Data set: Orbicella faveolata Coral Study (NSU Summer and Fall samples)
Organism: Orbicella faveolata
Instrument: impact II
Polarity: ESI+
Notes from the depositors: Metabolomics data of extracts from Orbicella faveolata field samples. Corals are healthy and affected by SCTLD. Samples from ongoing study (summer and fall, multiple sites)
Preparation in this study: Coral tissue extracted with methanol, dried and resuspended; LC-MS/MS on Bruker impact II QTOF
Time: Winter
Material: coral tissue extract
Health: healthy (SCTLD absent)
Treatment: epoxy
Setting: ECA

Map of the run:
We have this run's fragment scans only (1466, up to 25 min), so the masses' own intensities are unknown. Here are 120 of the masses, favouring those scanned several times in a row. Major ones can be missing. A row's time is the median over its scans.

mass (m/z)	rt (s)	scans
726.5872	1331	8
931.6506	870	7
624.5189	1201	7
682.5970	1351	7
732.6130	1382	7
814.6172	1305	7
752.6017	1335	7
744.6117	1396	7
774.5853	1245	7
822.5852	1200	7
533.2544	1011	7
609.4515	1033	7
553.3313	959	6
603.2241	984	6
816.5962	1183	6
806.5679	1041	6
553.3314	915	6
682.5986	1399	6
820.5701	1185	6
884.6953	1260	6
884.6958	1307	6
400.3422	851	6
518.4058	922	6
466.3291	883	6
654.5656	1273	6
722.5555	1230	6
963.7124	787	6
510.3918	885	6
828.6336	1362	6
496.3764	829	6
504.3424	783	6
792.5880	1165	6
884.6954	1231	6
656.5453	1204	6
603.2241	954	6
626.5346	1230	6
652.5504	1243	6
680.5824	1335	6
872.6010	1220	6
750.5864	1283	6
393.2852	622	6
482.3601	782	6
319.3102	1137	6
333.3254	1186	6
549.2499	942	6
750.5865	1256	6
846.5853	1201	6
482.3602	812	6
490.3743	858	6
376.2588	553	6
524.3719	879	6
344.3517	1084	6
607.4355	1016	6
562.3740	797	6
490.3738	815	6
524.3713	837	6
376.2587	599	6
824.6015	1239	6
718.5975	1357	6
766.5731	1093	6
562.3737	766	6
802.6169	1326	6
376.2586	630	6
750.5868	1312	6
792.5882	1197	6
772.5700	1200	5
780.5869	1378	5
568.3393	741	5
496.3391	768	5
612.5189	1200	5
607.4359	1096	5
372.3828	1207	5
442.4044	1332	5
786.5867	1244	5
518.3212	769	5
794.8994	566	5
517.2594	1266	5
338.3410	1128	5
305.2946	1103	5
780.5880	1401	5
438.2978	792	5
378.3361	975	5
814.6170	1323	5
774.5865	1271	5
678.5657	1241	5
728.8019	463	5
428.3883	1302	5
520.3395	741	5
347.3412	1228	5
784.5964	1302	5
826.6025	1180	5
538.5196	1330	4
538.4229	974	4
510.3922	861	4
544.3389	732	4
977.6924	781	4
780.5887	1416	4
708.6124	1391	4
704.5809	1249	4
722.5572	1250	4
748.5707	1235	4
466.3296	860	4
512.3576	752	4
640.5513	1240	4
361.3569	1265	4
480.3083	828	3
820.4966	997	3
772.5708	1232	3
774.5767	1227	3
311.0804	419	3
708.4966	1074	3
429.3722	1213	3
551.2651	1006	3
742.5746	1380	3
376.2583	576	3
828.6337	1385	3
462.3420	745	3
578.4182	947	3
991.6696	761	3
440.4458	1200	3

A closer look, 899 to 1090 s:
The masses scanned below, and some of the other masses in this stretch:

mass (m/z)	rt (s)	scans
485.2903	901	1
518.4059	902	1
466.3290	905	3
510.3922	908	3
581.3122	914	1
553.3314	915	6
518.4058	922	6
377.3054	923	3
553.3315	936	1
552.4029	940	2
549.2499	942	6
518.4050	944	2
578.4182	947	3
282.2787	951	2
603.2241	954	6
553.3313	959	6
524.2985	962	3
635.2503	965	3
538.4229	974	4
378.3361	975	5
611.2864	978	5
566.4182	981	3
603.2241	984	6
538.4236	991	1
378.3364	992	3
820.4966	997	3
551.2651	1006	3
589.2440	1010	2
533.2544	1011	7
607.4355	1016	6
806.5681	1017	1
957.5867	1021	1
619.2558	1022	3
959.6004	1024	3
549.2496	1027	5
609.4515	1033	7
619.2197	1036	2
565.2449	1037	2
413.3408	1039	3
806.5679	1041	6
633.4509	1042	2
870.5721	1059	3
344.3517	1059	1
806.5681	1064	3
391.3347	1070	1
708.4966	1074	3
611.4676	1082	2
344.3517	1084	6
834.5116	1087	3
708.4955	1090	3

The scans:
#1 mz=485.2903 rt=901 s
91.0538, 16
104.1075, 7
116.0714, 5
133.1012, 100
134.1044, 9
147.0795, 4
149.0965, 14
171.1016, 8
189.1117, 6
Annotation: Likely CCCc1ccc(C2OC(C(O)CO)C3OC(c4ccc(CCC)cc4)OC(CCC)C3O2)cc1 (C29H40O6, [M+H]+). Likely class: Benzene and substituted derivatives.
Assigned peaks:
- 189.1117: C9H17O4+
- 171.1016: C9H15O3+
- 149.0965: C10H13O+
- 133.1012: C10H13+
- 91.0538: C7H7+ benzyl/tropylium
Chance of each structure for C29H40O6 [M+H]+:
- 73% CCCc1ccc(C2OC(C(O)CO)C3OC(c4ccc(CCC)cc4)OC(CCC)C3O2)cc1
- 27% other

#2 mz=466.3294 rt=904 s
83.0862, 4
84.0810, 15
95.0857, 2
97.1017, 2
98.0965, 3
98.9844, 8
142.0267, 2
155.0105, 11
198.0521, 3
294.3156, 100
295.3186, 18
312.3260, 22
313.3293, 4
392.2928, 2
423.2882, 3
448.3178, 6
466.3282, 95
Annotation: Lipid LPE O-18:1 (C23H48NO6P, [M+H]+); chains and positions are not fixed.
Assigned peaks:
- 466.3282: C23H49NO6P+ (precursor)
- 448.3178: C23H47NO5P+ (loss of H2O)
- 312.3260: C20H42NO+
- 294.3156: C20H40N+
- 155.0105: C3H8O5P+
- 98.9844: H4O4P+
- 84.0810: C5H10N+
- 83.0862: C6H11+

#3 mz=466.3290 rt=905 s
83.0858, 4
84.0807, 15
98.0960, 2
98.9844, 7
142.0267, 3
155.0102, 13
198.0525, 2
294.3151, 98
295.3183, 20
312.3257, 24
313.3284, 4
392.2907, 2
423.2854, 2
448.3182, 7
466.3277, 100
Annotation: Likely formula C23H48NO6P ([M+H]+, ion C23H49NO6P+). Likely class: Glycerophospholipids.
Assigned peaks:
- 466.3277: C23H49NO6P+ (precursor)
- 448.3182: C23H47NO5P+ (loss of H2O)
- 312.3257: C20H42NO+
- 294.3151: C20H40N+
- 155.0102: C3H8O5P+
- 98.9844: H4O4P+
- 84.0807: C5H10N+
Chance of each structure for C23H48NO6P [M+H]+:
- 9% CCCCCCCCC=CCCCCCCCCNCCOP(=O)(O)OCC(O)CO (in silico)
- 91% other

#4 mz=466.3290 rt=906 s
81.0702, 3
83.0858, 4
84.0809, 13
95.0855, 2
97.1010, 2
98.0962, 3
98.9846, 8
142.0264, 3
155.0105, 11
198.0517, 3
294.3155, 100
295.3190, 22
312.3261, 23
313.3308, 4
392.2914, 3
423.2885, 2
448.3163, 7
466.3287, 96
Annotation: Likely formula C23H48NO6P ([M+H]+, ion C23H49NO6P+).
Assigned peaks:
- 466.3287: C23H49NO6P+ (precursor)
- 312.3261: C20H42NO+
- 294.3155: C20H40N+
- 155.0105: C3H8O5P+
- 98.9846: H4O4P+
- 84.0809: C5H10N+
Chance of each structure for C23H48NO6P [M+H]+:
- 9% CCCCCCCCC=CCCCCCCCCNCCOP(=O)(O)OCC(O)CO (in silico)
- 91% other

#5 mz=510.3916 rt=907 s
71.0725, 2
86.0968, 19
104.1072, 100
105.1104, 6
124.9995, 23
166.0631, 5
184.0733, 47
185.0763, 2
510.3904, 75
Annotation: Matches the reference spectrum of LPC O-18:0: C26H56NO6P, ion [M+H]+. (ether lysophosphatidylcholine).
Assigned peaks:
- 510.3904: C26H57NO6P+ (precursor)
- 166.0631: C5H13NO3P+
- 124.9995: C2H6O4P+
- 104.1072: C5H14NO+
- 86.0968: C5H12N+

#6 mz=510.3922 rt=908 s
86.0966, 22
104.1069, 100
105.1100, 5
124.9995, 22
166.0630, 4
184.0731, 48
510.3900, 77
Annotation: Lipid LPC O-18:0 (C26H56NO6P, [M+H]+), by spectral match. Branching and the place of the chain on the backbone are not determined. Class: ether lysophosphatidylcholine.
Assigned peaks:
- 510.3900: C26H57NO6P+ (precursor)
- 166.0630: C5H13NO3P+
- 124.9995: C2H6O4P+
- 104.1069: C5H14NO+
- 86.0966: C5H12N+

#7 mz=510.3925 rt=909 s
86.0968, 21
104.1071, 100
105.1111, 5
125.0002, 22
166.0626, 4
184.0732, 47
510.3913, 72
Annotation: C26H56NO6P, seen as [M+H]+: LPC O-18:0.
Assigned peaks:
- 510.3913: C26H57NO6P+ (precursor)
- 166.0626: C5H13NO3P+
- 125.0002: C2H6O4P+
- 104.1071: C5H14NO+
- 86.0968: C5H12N+

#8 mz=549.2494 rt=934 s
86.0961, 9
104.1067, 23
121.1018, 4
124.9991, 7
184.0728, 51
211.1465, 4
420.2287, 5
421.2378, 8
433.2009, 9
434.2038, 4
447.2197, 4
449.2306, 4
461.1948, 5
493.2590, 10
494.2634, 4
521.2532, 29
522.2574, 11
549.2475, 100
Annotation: Fragments with one fitting formula: 104.1067 C5H14NO+, 86.0961 C5H12N+. Often a marker: 104.1067 (choline); isomers are possible.

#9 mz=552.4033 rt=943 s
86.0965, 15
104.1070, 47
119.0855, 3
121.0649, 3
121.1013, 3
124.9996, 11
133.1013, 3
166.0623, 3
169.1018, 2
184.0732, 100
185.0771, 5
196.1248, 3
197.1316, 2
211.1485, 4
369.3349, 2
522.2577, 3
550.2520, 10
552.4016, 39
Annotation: Level 3: LPC 20:0 | C28H58NO7P | [M+H]+.
Assigned peaks:
- 552.4016: C28H59NO7P+ (precursor)
- 211.1485: C16H19+
- 124.9996: C2H6O4P+
- 104.1070: C5H14NO+
- 86.0965: C5H12N+

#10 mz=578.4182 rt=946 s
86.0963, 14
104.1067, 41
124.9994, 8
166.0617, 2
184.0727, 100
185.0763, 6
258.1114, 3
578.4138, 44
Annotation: Level 3: LPC 22:1 | C30H60NO7P | [M+H]+.
Assigned peaks:
- 578.4138: C30H61NO7P+ (precursor)
- 124.9994: C2H6O4P+
- 104.1067: C5H14NO+
- 86.0963: C5H12N+

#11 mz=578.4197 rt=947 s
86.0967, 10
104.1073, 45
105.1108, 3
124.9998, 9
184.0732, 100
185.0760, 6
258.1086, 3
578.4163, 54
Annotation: Lipid: LPC 22:1 (C30H60NO7P, [M+H]+).
Assigned peaks:
- 578.4163: C30H61NO7P+ (precursor)
- 124.9998: C2H6O4P+
- 104.1073: C5H14NO+
- 86.0967: C5H12N+

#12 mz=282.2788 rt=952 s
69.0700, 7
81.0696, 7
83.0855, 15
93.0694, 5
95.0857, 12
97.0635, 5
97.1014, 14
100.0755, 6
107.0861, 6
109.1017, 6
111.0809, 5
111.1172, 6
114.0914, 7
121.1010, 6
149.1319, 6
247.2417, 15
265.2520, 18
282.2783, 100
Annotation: Level 3: C18H35NO | [M+H]+ | FA 18:1 amide or isomer. The chain is known only by its carbons and double bonds.
Assigned peaks:
- 282.2783: C18H36NO+ (precursor)
- 265.2520: C18H33O+ (loss of NH3)
- 247.2417: C18H31+ (loss of H2O + NH3)
- 149.1319: C11H17+
- 121.1010: C9H13+
- 114.0914: C6H12NO+
- 111.1172: C8H15+
- 111.0809: C7H11O+
- 109.1017: C8H13+
- 107.0861: C8H11+
- 100.0755: C5H10NO+
- 97.1014: C7H13+
- 95.0857: C7H11+
- 93.0694: C7H9+
- 83.0855: C6H11+
- 81.0696: C6H9+
- 69.0700: C5H9+

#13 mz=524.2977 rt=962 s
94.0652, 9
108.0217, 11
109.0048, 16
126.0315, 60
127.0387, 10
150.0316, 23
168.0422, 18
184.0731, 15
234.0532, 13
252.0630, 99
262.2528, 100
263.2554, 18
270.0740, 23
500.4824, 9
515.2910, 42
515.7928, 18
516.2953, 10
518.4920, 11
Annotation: Tentatively the lipid PC 16:1;O (C24H46NO9P, [M+H]+). The call may need more than this one scan.
Assigned peaks:
- 270.0740: C8H17NO7P+
- 262.2528: C18H32N+
- 252.0630: C8H15NO6P+
- 234.0532: C8H13NO5P+
- 168.0422: C4H11NO4P+
- 150.0316: C4H9NO3P+
- 127.0387: C6H7O3+
- 126.0315: C2H9NO3P+
- 109.0048: C2H6O3P+
- 94.0652: C6H8N+

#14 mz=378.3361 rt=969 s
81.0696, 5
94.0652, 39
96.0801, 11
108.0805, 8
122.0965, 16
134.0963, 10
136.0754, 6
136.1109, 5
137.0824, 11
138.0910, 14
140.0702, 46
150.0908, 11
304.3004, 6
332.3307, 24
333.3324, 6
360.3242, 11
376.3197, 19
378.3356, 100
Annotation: Likely formula C24H43NO2 ([M+H]+, ion C24H44NO2+).
Assigned peaks:
- 378.3356: C24H44NO2+ (precursor)
- 332.3307: C23H42N+ (loss of CH2O2)
- 304.3004: C21H38N+ (loss of C3H6O2)
- 150.0908: C9H12NO+
- 140.0702: C7H10NO2+
- 138.0910: C8H12NO+
- 136.0754: C8H10NO+
- 134.0963: C9H12N+
- 122.0965: C8H12N+
- 108.0805: C7H10N+
- 96.0801: C6H10N+
- 94.0652: C6H8N+
- 81.0696: C6H9+

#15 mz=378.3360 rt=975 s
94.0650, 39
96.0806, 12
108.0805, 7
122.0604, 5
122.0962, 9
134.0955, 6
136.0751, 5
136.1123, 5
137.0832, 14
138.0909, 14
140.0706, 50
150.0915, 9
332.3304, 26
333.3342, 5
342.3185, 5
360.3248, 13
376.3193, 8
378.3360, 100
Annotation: Likely formula C24H43NO2 ([M+H]+, ion C24H44NO2+).
Assigned peaks:
- 378.3360: C24H44NO2+ (precursor)
- 360.3248: C24H42NO+ (loss of H2O)
- 332.3304: C23H42N+ (loss of CH2O2)
- 150.0915: C9H12NO+
- 140.0706: C7H10NO2+
- 138.0909: C8H12NO+
- 137.0832: C8H11NO+•
- 136.1123: C9H14N+
- 136.0751: C8H10NO+
- 134.0955: C9H12N+
- 122.0962: C8H12N+
- 122.0604: C7H8NO+
- 108.0805: C7H10N+
- 96.0806: C6H10N+
- 94.0650: C6H8N+

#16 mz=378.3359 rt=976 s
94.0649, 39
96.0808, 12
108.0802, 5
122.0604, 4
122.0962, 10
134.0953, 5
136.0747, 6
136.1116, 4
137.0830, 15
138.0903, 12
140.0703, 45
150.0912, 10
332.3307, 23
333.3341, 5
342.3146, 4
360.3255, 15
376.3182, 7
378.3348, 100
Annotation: Likely formula C24H43NO2 ([M+H]+, ion C24H44NO2+).
Assigned peaks:
- 378.3348: C24H44NO2+ (precursor)
- 360.3255: C24H42NO+ (loss of H2O)
- 342.3146: C24H40N+ (loss of 2 H2O)
- 332.3307: C23H42N+ (loss of CH2O2)
- 150.0912: C9H12NO+
- 140.0703: C7H10NO2+
- 138.0903: C8H12NO+
- 137.0830: C8H11NO+•
- 136.1116: C9H14N+
- 136.0747: C8H10NO+
- 122.0962: C8H12N+
- 122.0604: C7H8NO+
- 108.0802: C7H10N+
- 96.0808: C6H10N+
- 94.0649: C6H8N+

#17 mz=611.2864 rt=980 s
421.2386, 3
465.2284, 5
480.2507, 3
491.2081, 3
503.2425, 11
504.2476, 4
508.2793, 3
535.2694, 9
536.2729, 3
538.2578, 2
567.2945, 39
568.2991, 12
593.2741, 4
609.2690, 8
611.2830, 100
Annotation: Likely formula C35H38N4O6 ([M+H]+, ion C35H39N4O6+). Likely class: Tetrapyrroles and derivatives.
Assigned peaks:
- 611.2830: C35H39N4O6+ (precursor)
- 593.2741: C35H37N4O5+ (loss of H2O)
- 567.2945: C34H39N4O4+ (loss of CO2)
- 538.2578: C34H36NO5+ (loss of CH3N3O)
- 535.2694: C33H35N4O3+ (loss of C2H4O3)
- 491.2081: C30H27N4O3+
- 465.2284: C29H29N4O2+
Chance of each structure for C35H38N4O6 [M+H]+:
- 19% CCC1c2cc3[nH]c4c(c3C)C(=O)C(C(=O)O)c4c3nc(cc4[nH]c(cc(n2)C1C)c(C(C)=O)c4C)C(C)C3CCC(=O)OC
- 4% CCC1c2cc3[nH]c4c(c3C)C(=O)C(C(=O)OC)c4c3nc(cc4[nH]c(cc(n2)C1C)c(C(C)=O)c4C)C(C)C3CCC(=O)O
- 77% other

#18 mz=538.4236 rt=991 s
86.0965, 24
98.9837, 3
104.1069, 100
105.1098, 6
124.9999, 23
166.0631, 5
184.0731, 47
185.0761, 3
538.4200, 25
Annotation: Likely formula C28H60NO6P ([M+H]+, ion C28H61NO6P+). Likely class: Glycerophospholipids.
Assigned peaks:
- 538.4200: C28H61NO6P+ (precursor)
- 166.0631: C5H13NO3P+
- 124.9999: C2H6O4P+
- 104.1069: C5H14NO+
- 86.0965: C5H12N+

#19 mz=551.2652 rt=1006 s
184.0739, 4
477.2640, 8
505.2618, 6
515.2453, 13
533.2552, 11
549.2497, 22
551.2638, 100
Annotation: Ion formula probably C33H35N4O4+. Another ion of the same compound would help confirm this.
Assigned peaks:
- 551.2638: C33H35N4O4+ (precursor)
- 533.2552: C33H33N4O3+ (loss of H2O)
- 515.2453: C33H31N4O2+ (loss of 2 H2O)
- 477.2640: C31H33N4O+ (loss of C2H2O3)

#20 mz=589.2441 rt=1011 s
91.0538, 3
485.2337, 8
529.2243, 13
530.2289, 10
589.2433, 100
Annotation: Ion formula probably C35H33N4O5+.
Assigned peaks:
- 589.2433: C35H33N4O5+ (precursor)
- 529.2243: C33H29N4O3+ (loss of C2H4O2)
- 91.0538: C7H7+
Chance of each structure for C35H32N4O5 [M+H]+:
- 18% C=Cc1c(C)c2[nH]c1=CC1=NC(=CC3=C(C)C4=C(O)C(C(=O)OC)C(=C5N=C(C=2)C(C)=C5C=CC(=O)O)C4=N3)C(CC)=C1C
- 7% C=CC1=C(C)C2=CC3=NC(=CC4=NC(=CC5=NC(=CC1=N2)C(C)=C5CCC(=O)O)C(CCC(=O)O)=C4C)C(C)=C3C=CC=O (in silico)
- 75% other

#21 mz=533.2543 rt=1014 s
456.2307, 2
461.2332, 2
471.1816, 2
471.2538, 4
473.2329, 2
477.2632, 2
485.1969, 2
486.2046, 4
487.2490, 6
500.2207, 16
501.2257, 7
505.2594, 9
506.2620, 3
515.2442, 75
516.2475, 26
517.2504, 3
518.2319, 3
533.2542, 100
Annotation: Ion formula probably C33H33N4O3+.
Assigned peaks:
- 533.2542: C33H33N4O3+ (precursor)
- 515.2442: C33H31N4O2+ (loss of H2O)
- 505.2594: C32H33N4O2+ (loss of CO)
- 500.2207: C32H28N4O2+•
- 487.2490: C32H31N4O+ (loss of CH2O2)
- 471.2538: C32H31N4+ (loss of CH2O3)

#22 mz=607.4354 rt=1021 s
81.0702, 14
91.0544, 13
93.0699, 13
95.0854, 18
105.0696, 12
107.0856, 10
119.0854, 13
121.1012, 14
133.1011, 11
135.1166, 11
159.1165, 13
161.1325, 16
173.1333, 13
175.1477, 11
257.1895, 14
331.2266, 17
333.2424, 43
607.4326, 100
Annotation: Ion formula probably C39H59O5+.
Assigned peaks:
- 607.4326: C39H59O5+ (precursor)
- 333.2424: C21H33O3+
- 331.2266: C21H31O3+
- 257.1895: C18H25O+
- 175.1477: C13H19+
- 173.1333: C13H17+
- 161.1325: C12H17+
- 159.1165: C12H15+
- 135.1166: C10H15+
- 133.1011: C10H13+
- 121.1012: C9H13+
- 119.0854: C9H11+
- 107.0856: C8H11+
- 105.0696: C8H9+
- 95.0854: C7H11+
- 93.0699: C7H9+
- 91.0544: C7H7+
- 81.0702: C6H9+

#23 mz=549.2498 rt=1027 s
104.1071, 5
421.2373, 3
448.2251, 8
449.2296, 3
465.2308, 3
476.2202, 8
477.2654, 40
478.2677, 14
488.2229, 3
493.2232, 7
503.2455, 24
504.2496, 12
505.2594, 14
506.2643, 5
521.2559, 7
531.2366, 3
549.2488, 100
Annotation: [M+H]+ of C33H32N4O4; a weak lead is C=Cc1c(C)c2cc3nc4c5c6nc(cc7[nH]c(cc1[nH]2)c(C)c7CC)C(C)=C6C(=O)OC5(O)C(=O)CCC4C3C or something close to it. Likely class: Tetrapyrroles and derivatives.
Assigned peaks:
- 549.2488: C33H33N4O4+ (precursor)
- 521.2559: C32H33N4O3+ (loss of CO)
- 505.2594: C32H33N4O2+ (loss of CO2)
- 503.2455: C32H31N4O2+ (loss of CH2O2)
- 493.2232: C30H29N4O3+ (loss of C3H4O)
- 477.2654: C31H33N4O+ (loss of C2O3)
- 448.2251: C29H28N4O+•
- 104.1071: C5H14NO+
Chance of each structure for C33H32N4O4 [M+H]+:
- 35% C=Cc1c(C)c2cc3nc4c5c6nc(cc7[nH]c(cc1[nH]2)c(C)c7CC)C(C)=C6C(=O)OC5(O)C(=O)CCC4C3C
- 4% C=CC1=C(C)c2cc3[nH]c(c4c5[nH]c(cc6nc(cc1n2)C(C)=C6CC)c(C)c5C(=O)OC4=O)C(CCC=O)C3C (in silico)
- 61% other

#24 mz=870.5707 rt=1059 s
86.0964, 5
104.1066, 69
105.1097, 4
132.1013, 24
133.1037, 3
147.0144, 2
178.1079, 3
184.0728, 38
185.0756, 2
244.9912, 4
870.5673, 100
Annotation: Fragments with one fitting formula: 104.1066 C5H14NO+, 86.0964 C5H12N+. Often a marker: 104.1066 (choline); isomers are possible.

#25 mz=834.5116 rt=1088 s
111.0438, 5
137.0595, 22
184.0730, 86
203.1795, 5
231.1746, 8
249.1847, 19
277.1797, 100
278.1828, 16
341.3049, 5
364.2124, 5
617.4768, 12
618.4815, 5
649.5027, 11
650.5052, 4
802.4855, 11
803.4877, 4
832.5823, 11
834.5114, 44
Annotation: Mass differences fit CH4O to 802.4855. Fragments with one fitting formula: 111.0438 C6H7O2+.

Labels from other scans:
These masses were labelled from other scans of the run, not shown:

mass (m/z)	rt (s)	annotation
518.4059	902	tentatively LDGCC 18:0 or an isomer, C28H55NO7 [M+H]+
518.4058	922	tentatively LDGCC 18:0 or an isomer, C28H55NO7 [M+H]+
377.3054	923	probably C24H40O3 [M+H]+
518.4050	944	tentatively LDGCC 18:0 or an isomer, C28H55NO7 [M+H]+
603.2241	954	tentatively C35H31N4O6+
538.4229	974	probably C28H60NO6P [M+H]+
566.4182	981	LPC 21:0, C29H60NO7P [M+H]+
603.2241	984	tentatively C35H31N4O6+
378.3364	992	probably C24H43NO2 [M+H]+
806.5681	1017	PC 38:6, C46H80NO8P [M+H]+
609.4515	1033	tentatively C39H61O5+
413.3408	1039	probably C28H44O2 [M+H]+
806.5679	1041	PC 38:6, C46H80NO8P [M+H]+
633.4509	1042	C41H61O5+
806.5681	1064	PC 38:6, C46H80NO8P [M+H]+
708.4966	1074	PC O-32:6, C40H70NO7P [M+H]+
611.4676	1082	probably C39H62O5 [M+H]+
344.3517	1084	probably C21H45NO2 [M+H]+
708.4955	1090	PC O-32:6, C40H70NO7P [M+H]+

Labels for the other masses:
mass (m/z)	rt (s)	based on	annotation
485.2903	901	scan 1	likely CCCc1ccc(C2OC(C(O)CO)C3OC(c4ccc(CCC)cc4)OC(CCC)C3O2)cc1, C29H40O6 [M+H]+
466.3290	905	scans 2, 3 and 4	LPE O-18:1, C23H48NO6P [M+H]+
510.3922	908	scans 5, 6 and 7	putatively LPC O-18:0, C26H56NO6P [M+H]+
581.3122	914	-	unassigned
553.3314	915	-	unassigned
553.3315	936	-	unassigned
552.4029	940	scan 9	LPC 20:0, C28H58NO7P [M+H]+
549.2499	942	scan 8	unassigned
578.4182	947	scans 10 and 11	LPC 22:1, C30H60NO7P [M+H]+
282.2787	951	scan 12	tentatively FA 18:1 amide or an isomer, C18H35NO [M+H]+, usually a lab contaminant
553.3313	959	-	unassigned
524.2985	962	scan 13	tentatively PC 16:1;O, C24H46NO9P [M+H]+
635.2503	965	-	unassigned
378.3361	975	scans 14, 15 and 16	probably C24H43NO2 [M+H]+
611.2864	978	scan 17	probably C35H38N4O6 [M+H]+
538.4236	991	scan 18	probably C28H60NO6P [M+H]+
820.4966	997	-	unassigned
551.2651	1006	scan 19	tentatively C33H35N4O4+
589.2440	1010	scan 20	tentatively C35H33N4O5+
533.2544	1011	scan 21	tentatively C33H33N4O3+
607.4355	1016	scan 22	tentatively C39H59O5+
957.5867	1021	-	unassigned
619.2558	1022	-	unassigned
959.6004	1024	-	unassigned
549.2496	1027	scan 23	tentatively C=Cc1c(C)c2cc3nc4c5c6nc(cc7[nH]c(cc1[nH]2)c(C)c7CC)C(C)=C6C(=O)OC5(O)C(=O)CCC4C3C or an isomer, C33H32N4O4 [M+H]+
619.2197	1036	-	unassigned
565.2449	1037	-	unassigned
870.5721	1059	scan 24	unassigned
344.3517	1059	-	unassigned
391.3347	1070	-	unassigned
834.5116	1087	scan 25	unassigned